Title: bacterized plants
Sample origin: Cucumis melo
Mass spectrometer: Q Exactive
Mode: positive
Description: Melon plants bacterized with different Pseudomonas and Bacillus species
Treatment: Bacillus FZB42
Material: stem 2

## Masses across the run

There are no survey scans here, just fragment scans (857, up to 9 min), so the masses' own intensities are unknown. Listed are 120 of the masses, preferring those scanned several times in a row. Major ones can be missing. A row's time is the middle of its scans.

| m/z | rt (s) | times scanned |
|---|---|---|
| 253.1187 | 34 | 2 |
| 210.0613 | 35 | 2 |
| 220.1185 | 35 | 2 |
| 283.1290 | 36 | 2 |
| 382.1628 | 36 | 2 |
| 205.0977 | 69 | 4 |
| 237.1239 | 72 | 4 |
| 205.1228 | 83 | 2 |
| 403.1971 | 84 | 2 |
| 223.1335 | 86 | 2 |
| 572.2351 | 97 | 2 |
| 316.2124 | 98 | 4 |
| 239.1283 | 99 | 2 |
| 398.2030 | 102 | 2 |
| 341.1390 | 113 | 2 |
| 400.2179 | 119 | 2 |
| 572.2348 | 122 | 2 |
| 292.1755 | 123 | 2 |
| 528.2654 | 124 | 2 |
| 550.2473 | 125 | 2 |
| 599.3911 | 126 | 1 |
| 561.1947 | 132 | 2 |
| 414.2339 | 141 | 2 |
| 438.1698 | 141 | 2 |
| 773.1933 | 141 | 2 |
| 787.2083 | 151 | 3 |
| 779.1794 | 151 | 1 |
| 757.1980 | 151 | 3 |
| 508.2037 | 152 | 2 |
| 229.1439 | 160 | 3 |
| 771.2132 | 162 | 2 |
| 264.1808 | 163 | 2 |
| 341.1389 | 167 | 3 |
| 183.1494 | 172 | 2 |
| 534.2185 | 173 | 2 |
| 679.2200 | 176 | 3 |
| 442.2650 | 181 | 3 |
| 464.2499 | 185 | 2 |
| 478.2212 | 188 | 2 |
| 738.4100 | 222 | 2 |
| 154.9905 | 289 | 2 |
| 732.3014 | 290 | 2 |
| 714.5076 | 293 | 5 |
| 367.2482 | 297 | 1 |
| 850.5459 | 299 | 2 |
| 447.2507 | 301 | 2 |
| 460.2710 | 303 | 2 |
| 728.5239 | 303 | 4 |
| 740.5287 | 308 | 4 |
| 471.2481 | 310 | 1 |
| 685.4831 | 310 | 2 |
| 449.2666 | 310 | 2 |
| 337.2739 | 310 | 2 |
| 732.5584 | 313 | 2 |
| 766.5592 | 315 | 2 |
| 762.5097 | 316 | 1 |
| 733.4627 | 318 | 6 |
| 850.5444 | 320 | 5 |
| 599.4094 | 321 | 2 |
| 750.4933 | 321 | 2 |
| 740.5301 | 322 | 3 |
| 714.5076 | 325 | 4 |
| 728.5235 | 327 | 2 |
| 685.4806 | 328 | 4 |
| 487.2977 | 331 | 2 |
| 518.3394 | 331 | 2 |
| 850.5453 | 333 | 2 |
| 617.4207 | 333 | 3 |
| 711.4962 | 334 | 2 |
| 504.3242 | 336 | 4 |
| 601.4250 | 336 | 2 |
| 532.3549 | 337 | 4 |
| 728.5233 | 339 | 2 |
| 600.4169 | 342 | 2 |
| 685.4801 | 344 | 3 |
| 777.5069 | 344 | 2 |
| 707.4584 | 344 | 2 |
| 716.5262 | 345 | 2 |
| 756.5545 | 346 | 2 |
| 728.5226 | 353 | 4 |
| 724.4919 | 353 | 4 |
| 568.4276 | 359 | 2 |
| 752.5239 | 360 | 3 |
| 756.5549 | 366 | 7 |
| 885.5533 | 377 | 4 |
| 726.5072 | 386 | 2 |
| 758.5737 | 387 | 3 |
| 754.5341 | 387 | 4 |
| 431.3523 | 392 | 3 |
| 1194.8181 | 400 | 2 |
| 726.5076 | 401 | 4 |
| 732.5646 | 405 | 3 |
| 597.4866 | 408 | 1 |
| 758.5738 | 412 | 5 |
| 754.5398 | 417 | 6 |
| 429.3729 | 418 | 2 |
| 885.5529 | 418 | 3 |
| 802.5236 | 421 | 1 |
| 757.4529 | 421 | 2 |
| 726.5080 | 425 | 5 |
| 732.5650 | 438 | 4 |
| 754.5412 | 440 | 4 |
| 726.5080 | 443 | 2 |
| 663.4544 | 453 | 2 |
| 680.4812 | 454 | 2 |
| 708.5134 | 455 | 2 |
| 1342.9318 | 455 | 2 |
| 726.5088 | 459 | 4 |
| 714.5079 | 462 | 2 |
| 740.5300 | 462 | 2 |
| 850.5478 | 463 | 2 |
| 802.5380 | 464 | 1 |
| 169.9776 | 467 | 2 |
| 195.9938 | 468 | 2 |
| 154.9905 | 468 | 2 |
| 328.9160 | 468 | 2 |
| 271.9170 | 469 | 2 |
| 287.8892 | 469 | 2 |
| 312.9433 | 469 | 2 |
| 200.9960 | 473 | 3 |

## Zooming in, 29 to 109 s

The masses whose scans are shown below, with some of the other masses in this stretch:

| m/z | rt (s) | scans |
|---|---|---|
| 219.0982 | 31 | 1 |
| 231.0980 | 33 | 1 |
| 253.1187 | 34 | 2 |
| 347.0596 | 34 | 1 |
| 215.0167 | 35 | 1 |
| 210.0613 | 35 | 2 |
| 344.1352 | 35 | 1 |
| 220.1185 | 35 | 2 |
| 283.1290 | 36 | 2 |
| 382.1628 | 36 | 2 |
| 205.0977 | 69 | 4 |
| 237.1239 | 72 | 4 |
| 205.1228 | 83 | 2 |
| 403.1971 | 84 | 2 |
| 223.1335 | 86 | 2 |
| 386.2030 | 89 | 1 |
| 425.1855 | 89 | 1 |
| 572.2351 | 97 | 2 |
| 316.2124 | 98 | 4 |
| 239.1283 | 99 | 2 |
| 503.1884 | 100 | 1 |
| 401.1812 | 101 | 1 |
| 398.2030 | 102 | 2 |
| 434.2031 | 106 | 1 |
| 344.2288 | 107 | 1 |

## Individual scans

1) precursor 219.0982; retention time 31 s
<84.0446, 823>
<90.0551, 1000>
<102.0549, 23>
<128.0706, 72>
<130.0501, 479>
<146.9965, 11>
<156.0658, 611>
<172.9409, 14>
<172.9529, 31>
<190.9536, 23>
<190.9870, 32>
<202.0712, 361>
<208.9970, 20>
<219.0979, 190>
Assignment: Neutral formula C8H14N2O5 ([M+H]+); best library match Gamma-Glutamylalanine, SMILES C(CC(N)C(=O)O)C(=O)NC(C)C(=O)O.
Assigned peaks: 84.0446 C4H6NO+ | 90.0551 C3H8NO2+ | 102.0549 C4H8NO2+ (piece *CCC(N)C(=O)O) | 128.0706 C6H10NO2+ loss of C2H5NO3 | 130.0501 C5H8NO3+ loss of C3H7NO2 | 156.0658 C7H10NO3+ loss of CH5NO2 | 202.0712 C8H12NO5+ loss of NH3 | 219.0979 precursor

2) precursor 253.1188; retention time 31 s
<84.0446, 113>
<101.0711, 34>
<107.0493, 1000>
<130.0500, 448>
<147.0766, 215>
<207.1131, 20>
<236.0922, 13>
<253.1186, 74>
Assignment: Composition C12H17N2O4+; not identified further. Likely class: Carboxylic acids and derivatives.
Assigned peaks: 84.0446 C4H6NO+ | 107.0493 C7H7O+ | 130.0500 C5H8NO3+ | 147.0766 C5H11N2O3+ | 253.1186 precursor

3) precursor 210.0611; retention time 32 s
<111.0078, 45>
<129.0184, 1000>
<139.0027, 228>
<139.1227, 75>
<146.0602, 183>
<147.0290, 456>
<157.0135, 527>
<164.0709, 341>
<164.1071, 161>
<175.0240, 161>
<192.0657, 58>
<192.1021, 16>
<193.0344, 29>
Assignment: [M+NH4]+ of Citric acid (C6H8O7); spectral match. C(C(=O)O)C(O)(CC(=O)O)C(=O)O.
Assigned peaks: 111.0078 C5H3O3+ | 129.0184 C5H5O4+ | 147.0290 C5H7O5+ loss of CH5NO2 | 157.0135 C6H5O5+ loss of 2 H2O + NH3 | 175.0240 C6H7O6+ loss of H2O + NH3 | 193.0344 C6H9O7+ loss of NH3

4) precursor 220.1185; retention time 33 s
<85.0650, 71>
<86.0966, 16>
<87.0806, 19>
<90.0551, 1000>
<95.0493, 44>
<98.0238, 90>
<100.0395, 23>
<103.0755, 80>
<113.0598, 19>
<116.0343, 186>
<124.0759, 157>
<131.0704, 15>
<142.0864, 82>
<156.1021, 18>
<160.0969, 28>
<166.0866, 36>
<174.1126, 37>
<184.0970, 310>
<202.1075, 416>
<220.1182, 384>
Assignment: [M+H]+, C9H17NO5, CC(C)(CO)C(O)C(=O)NCCC(=O)O, pantothenic acid [level 2].
Assigned peaks: 85.0650 C5H9O+ | 86.0966 C5H12N+ | 87.0806 C5H11O+ | 90.0551 C3H8NO2+ | 95.0493 C6H7O+ | 98.0238 C4H4NO2+ | 100.0395 C4H6NO2+ | 103.0755 C5H11O2+ (piece *C(O)C(C)(C)CO) | 113.0598 C6H9O2+ | 116.0343 C4H6NO3+ (piece *C(=O)NCCC(=O)O) | 124.0759 C7H10NO+ | 131.0704 C6H11O3+ (piece *C(=O)C(O)C(C)(C)CO) | 142.0864 C7H12NO2+ loss of C2H6O3 | 156.1021 C8H14NO2+ loss of CH2O2 + H2O | 160.0969 C7H14NO3+ (piece *CNC(=O)C(O)C(C)(C)CO) | 166.0866 C9H12NO2+ loss of 3 H2O | 174.1126 C8H16NO3+ loss of CH2O2 | 184.0970 C9H14NO3+ loss of 2 H2O | 202.1075 C9H16NO4+ loss of H2O | 220.1182 precursor

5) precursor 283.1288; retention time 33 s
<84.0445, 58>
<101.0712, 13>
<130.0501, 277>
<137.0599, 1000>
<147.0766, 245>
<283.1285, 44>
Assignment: Ion C13H19N2O5+, likely [M+H]+ of C13H18N2O5; structure open.
Assigned peaks: 84.0445 C4H6NO+ | 130.0501 C5H8NO3+ | 137.0599 C8H9O2+ | 147.0766 C5H11N2O3+ | 283.1285 precursor
Possible structures for C13H18N2O5 [M+H]+ (probability): COc1cc(CNC(CCC(N)=O)C(=O)O)ccc1O: 0.13 | COc1cc(CNC(=O)CCC(N)C(=O)O)ccc1O (in silico): 0.06 | none of these: 0.81

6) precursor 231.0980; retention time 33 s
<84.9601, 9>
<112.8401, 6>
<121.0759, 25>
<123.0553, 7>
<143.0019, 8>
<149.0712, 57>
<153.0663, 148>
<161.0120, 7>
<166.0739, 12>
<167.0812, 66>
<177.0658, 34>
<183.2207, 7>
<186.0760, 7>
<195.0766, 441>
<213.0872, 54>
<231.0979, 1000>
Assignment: Ion C9H15N2O5+, likely [M+H]+ of C9H14N2O5; structure open.
Assigned peaks: 121.0759 C7H9N2+ | 149.0712 C8H9N2O+ | 153.0663 C7H9N2O2+ loss of C2H6O3 | 167.0812 C8H11N2O2+ loss of CH2O2 + H2O | 177.0658 C9H9N2O2+ loss of 3 H2O | 195.0766 C9H11N2O3+ loss of 2 H2O | 213.0872 C9H13N2O4+ loss of H2O | 231.0979 precursor
Possible structures for C9H14N2O5 [M+H]+ (probability): CC(=O)c1ncc(C(O)C(O)C(O)CO)[nH]1: 0.42 | OCc1cn2c(n1)C(O)C(O)C(O)C2CO: 0.09 | none of these: 0.49

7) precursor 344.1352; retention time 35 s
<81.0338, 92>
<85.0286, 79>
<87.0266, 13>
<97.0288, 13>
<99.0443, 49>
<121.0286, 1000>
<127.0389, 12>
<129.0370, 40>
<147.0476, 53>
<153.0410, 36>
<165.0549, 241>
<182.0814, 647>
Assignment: Ion C15H22NO8+, likely [M+H]+ of C15H21NO8; structure open.
Assigned peaks: 81.0338 C5H5O+ | 85.0286 C4H5O2+ | 99.0443 C5H7O2+ | 121.0286 C7H5O2+ | 165.0549 C9H9O3+ | 182.0814 C9H12NO3+
Possible structures for C15H21NO8 [M+H]+ (probability): O=C(NCCO)c1ccccc1OC1OC(CO)C(O)C(O)C1O (in silico): 0.11 | none of these: 0.89

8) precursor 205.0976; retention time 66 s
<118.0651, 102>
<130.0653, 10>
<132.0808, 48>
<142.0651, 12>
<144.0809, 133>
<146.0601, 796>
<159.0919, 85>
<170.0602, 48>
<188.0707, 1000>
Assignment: Neutral formula C11H12N2O2 ([M+H]+); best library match Tryptophan, SMILES NC(Cc1c[nH]c2ccccc12)C(=O)O. Could also be O=C(O)CNCc1c[nH]c2ccccc12.
Assigned peaks: 118.0651 C8H8N+ loss of C3H5NO2 | 130.0653 C9H8N+ loss of C2H5NO2 | 132.0808 C9H10N+ loss of C2H3NO2 | 142.0651 C10H8N+ loss of CH5NO2 | 144.0809 C10H10N+ loss of CH3NO2 | 146.0601 C9H8NO+ loss of C2H5NO | 159.0919 C10H11N2+ loss of CH2O2 | 170.0602 C11H8NO+ loss of H2O + NH3 | 188.0707 C11H10NO2+ loss of NH3

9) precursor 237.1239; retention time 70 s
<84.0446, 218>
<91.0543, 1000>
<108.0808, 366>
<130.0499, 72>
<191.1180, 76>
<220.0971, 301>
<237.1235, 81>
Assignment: Ion C12H17N2O3+, likely [M+H]+ of C12H16N2O3; structure open.
Assigned peaks: 84.0446 C4H6NO+ | 91.0543 C7H7+ | 108.0808 C7H10N+ | 130.0499 C5H8NO3+ | 191.1180 C11H15N2O+ loss of CH2O2 | 220.0971 C12H14NO3+ loss of NH3 | 237.1235 precursor
Possible structures for C12H16N2O3 [M+H]+ (probability): 2-amino-5-(benzylamino)-5-oxopentanoic acid, NC(CCC(=O)NCc1ccccc1)C(=O)O (in silico): 0.22 | none of these: 0.78

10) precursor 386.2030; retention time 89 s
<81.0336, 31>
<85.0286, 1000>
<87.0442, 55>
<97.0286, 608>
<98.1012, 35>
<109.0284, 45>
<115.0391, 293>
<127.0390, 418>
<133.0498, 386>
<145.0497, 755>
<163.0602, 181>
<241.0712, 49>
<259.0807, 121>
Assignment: Ion C15H32NO10+, likely [M+NH4]+ of C15H28O10; structure open.
Assigned peaks: 85.0286 C4H5O2+ | 87.0442 C4H7O2+ | 97.0286 C5H5O2+ | 109.0284 C6H5O2+ | 115.0391 C5H7O3+ | 127.0390 C6H7O3+ | 133.0498 C5H9O4+ | 145.0497 C6H9O4+ | 163.0602 C6H11O5+
Possible structures for C15H28O10 [M+NH4]+ (probability): CCCCOC1OC(COC2OCC(O)C(O)C2O)C(O)C(O)C1O (in silico): 0.07 | CCC(C)OC1OC(COC2OCC(O)C(O)C2O)C(O)C(O)C1O (in silico): 0.05 | CC(C)COC1OC(COC2OCC(O)C(O)C2O)C(O)C(O)C1O (in silico): 0.04 | none of these: 0.84

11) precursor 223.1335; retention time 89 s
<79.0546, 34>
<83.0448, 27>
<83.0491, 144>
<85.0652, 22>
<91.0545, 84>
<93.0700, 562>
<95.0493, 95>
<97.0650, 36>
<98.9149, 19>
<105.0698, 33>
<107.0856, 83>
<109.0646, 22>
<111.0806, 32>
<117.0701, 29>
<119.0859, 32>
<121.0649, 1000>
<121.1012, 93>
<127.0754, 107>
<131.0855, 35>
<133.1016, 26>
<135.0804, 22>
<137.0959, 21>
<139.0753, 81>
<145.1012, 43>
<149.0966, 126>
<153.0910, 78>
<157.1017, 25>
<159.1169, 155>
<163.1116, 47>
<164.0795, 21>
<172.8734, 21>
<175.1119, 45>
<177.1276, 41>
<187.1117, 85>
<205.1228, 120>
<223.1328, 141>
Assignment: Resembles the [M+H-H2O]+ spectrum of a known compound (CC(=O)CCCCC(=O)CCCCC(=O)O, m/z 211.1329); the precursor differs by +C. That gives C13H19O3+. The link is tentative.
Assigned peaks: 79.0546 C6H7+ | 83.0491 C5H7O+ | 85.0652 C5H9O+ | 91.0545 C7H7+ | 93.0700 C7H9+ | 95.0493 C6H7O+ | 97.0650 C6H9O+ | 105.0698 C8H9+ | 107.0856 C8H11+ | 109.0646 C7H9O+ | 111.0806 C7H11O+ | 117.0701 C9H9+ | 119.0859 C9H11+ | 121.0649 C8H9O+ | 121.1012 C9H13+ | 127.0754 C7H11O2+ loss of C6H8O | 131.0855 C10H11+ loss of C3H8O3 | 133.1016 C10H13+ loss of C3H6O3 | 135.0804 C9H11O+ loss of C4H8O2 | 139.0753 C8H11O2+ loss of C5H8O | 145.1012 C11H13+ loss of C2H6O3 | 153.0910 C9H13O2+ loss of C4H6O | 157.1017 C12H13+ | 159.1169 C12H15+ loss of CH2O2 + H2O | 163.1116 C11H15O+ loss of C2H4O2 | 175.1119 C12H15O+ loss of CH4O2 | 177.1276 C12H17O+ loss of CH2O2 | 187.1117 C13H15O+ loss of 2 H2O | 205.1228 C13H17O2+ loss of H2O | 223.1328 precursor

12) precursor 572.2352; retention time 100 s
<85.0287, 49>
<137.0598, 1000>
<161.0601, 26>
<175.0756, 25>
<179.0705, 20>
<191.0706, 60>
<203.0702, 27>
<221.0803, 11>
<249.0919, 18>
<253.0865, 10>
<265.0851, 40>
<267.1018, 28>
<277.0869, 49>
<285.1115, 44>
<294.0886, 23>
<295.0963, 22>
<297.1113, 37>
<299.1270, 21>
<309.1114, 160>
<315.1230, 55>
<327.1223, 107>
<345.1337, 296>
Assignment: Ion C26H38NO13+, likely [M+NH4]+ of C26H34O13; structure open.
Assigned peaks: 85.0287 C4H5O2+ | 137.0598 C8H9O2+ | 191.0706 C11H11O3+ | 277.0869 C18H13O3+ | 285.1115 C17H17O4+ | 309.1114 C19H17O4+ | 315.1230 C18H19O5+ | 345.1337 C19H21O6+
Possible structures for C26H34O13 [M+NH4]+ (probability): COc1cc(C2OCC(O)(Cc3ccc(OC4OC(CO)C(O)C(O)C4O)c(OC)c3)C2(O)CO)ccc1O: 0.06 | COc1cc(CC2(O)COC(c3ccc(OC4OC(CO)C(O)C(O)C4O)c(OC)c3)C2(O)CO)ccc1O: 0.04 | none of these: 0.90

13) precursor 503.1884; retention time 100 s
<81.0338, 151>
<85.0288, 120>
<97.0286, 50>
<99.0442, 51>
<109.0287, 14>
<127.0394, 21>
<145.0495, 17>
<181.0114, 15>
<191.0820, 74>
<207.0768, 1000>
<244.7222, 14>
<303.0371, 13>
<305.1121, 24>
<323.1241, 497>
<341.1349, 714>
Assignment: Ion C21H31N2O12+, likely [M+H]+ of C21H30N2O12; structure open.
Assigned peaks: 81.0338 C5H5O+ | 85.0288 C4H5O2+ | 97.0286 C5H5O2+ | 99.0442 C5H7O2+ | 191.0820 C10H11N2O2+ | 207.0768 C10H11N2O3+ | 323.1241 C15H19N2O6+ | 341.1349 C15H21N2O7+

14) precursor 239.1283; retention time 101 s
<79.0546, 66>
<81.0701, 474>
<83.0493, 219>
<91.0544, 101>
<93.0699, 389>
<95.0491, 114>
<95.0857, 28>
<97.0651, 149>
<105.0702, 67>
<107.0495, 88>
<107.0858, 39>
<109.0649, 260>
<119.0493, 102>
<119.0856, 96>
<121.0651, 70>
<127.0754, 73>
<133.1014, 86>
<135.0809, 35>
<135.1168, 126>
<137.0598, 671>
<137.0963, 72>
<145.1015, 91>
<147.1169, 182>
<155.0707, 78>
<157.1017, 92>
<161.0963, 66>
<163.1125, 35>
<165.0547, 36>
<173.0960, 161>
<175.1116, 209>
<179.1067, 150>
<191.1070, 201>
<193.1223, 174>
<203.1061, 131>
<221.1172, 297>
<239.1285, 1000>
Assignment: Composition C13H19O4+; not identified further.
Assigned peaks: 79.0546 C6H7+ | 81.0701 C6H9+ | 83.0493 C5H7O+ | 91.0544 C7H7+ | 93.0699 C7H9+ | 95.0491 C6H7O+ | 95.0857 C7H11+ | 97.0651 C6H9O+ | 105.0702 C8H9+ | 107.0495 C7H7O+ | 107.0858 C8H11+ | 109.0649 C7H9O+ | 119.0493 C8H7O+ | 119.0856 C9H11+ | 121.0651 C8H9O+ | 127.0754 C7H11O2+ | 133.1014 C10H13+ | 135.0809 C9H11O+ | 135.1168 C10H15+ | 137.0598 C8H9O2+ | 137.0963 C9H13O+ | 145.1015 C11H13+ loss of C2H6O4 | 147.1169 C11H15+ loss of C2H4O4 | 155.0707 C8H11O3+ loss of C5H8O | 157.1017 C12H13+ | 161.0963 C11H13O+ loss of C2H6O3 | 163.1125 C11H15O+ loss of C2H4O3 | 165.0547 C9H9O3+ loss of C4H10O | 173.0960 C12H13O+ | 175.1116 C12H15O+ loss of CH2O2 + H2O | 179.1067 C11H15O2+ loss of C2H4O2 | 191.1070 C12H15O2+ loss of CH4O2 | 193.1223 C12H17O2+ loss of CH2O2 | 203.1061 C13H15O2+ loss of 2 H2O | 221.1172 C13H17O3+ loss of H2O | 239.1285 precursor

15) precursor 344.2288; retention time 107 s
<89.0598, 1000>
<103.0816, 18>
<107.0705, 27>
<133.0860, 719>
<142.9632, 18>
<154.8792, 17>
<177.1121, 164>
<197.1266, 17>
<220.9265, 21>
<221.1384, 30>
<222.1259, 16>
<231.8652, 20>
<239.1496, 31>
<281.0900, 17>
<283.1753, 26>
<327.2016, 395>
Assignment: heptaethylene glycol, OCCOCCOCCOCCOCCOCCOCCO; C14H30O8, [M+NH4]+. No standard was run.
Assigned peaks: 89.0598 C4H9O2+ (piece *CCOCCO) | 133.0860 C6H13O3+ (piece *CCOCCOCCO) | 177.1121 C8H17O4+ (piece *CCOCCOCCOCCO) | 327.2016 C14H31O8+ loss of NH3
Possible structures for C14H30O8 [M+NH4]+ (probability): heptaethylene glycol, OCCOCCOCCOCCOCCOCCOCCO: 0.96 | none of these: 0.04

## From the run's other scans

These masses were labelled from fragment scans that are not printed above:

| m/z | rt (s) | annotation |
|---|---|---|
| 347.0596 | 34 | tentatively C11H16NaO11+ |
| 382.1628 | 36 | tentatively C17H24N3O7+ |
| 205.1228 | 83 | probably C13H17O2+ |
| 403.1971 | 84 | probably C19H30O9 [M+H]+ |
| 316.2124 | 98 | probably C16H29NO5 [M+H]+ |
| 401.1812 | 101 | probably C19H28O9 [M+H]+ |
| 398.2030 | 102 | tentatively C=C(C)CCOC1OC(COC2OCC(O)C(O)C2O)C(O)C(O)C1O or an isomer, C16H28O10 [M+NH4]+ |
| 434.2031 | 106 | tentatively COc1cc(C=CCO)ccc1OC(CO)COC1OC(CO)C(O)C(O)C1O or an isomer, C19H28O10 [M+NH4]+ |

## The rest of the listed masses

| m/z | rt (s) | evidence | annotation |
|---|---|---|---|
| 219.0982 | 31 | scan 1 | putatively Gamma-Glutamylalanine, C8H14N2O5 [M+H]+ |
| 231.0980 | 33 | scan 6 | probably C9H14N2O5 [M+H]+ |
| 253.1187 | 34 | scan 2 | C12H17N2O4+ |
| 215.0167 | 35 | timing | probably [M+Na]+ of the molecule that gives 210.0613 (putatively Citric acid) |
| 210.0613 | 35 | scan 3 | putatively Citric acid, C6H8O7 [M+NH4]+ |
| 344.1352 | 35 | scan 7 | probably C15H21NO8 [M+H]+ |
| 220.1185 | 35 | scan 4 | putatively pantothenic acid, C9H17NO5 [M+H]+ |
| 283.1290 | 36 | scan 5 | probably C13H18N2O5 [M+H]+ |
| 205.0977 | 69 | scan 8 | putatively Tryptophan or an isomer, C11H12N2O2 [M+H]+ |
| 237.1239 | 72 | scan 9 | probably C12H16N2O3 [M+H]+ |
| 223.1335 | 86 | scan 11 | C13H19O3+ |
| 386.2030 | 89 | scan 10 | probably C15H28O10 [M+NH4]+ |
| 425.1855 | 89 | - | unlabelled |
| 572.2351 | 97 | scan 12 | probably C26H34O13 [M+NH4]+ |
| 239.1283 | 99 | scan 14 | C13H19O4+ |
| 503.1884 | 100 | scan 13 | probably C21H30N2O12 [M+H]+ |
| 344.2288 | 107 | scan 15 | heptaethylene glycol, C14H30O8 [M+NH4]+, usually a lab contaminant |

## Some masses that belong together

- At 35 s, 2 masses probably come from one molecule, putatively Citric acid (C6H8O7): 210.0613 [M+NH4]+ and 215.0167 [M+Na]+.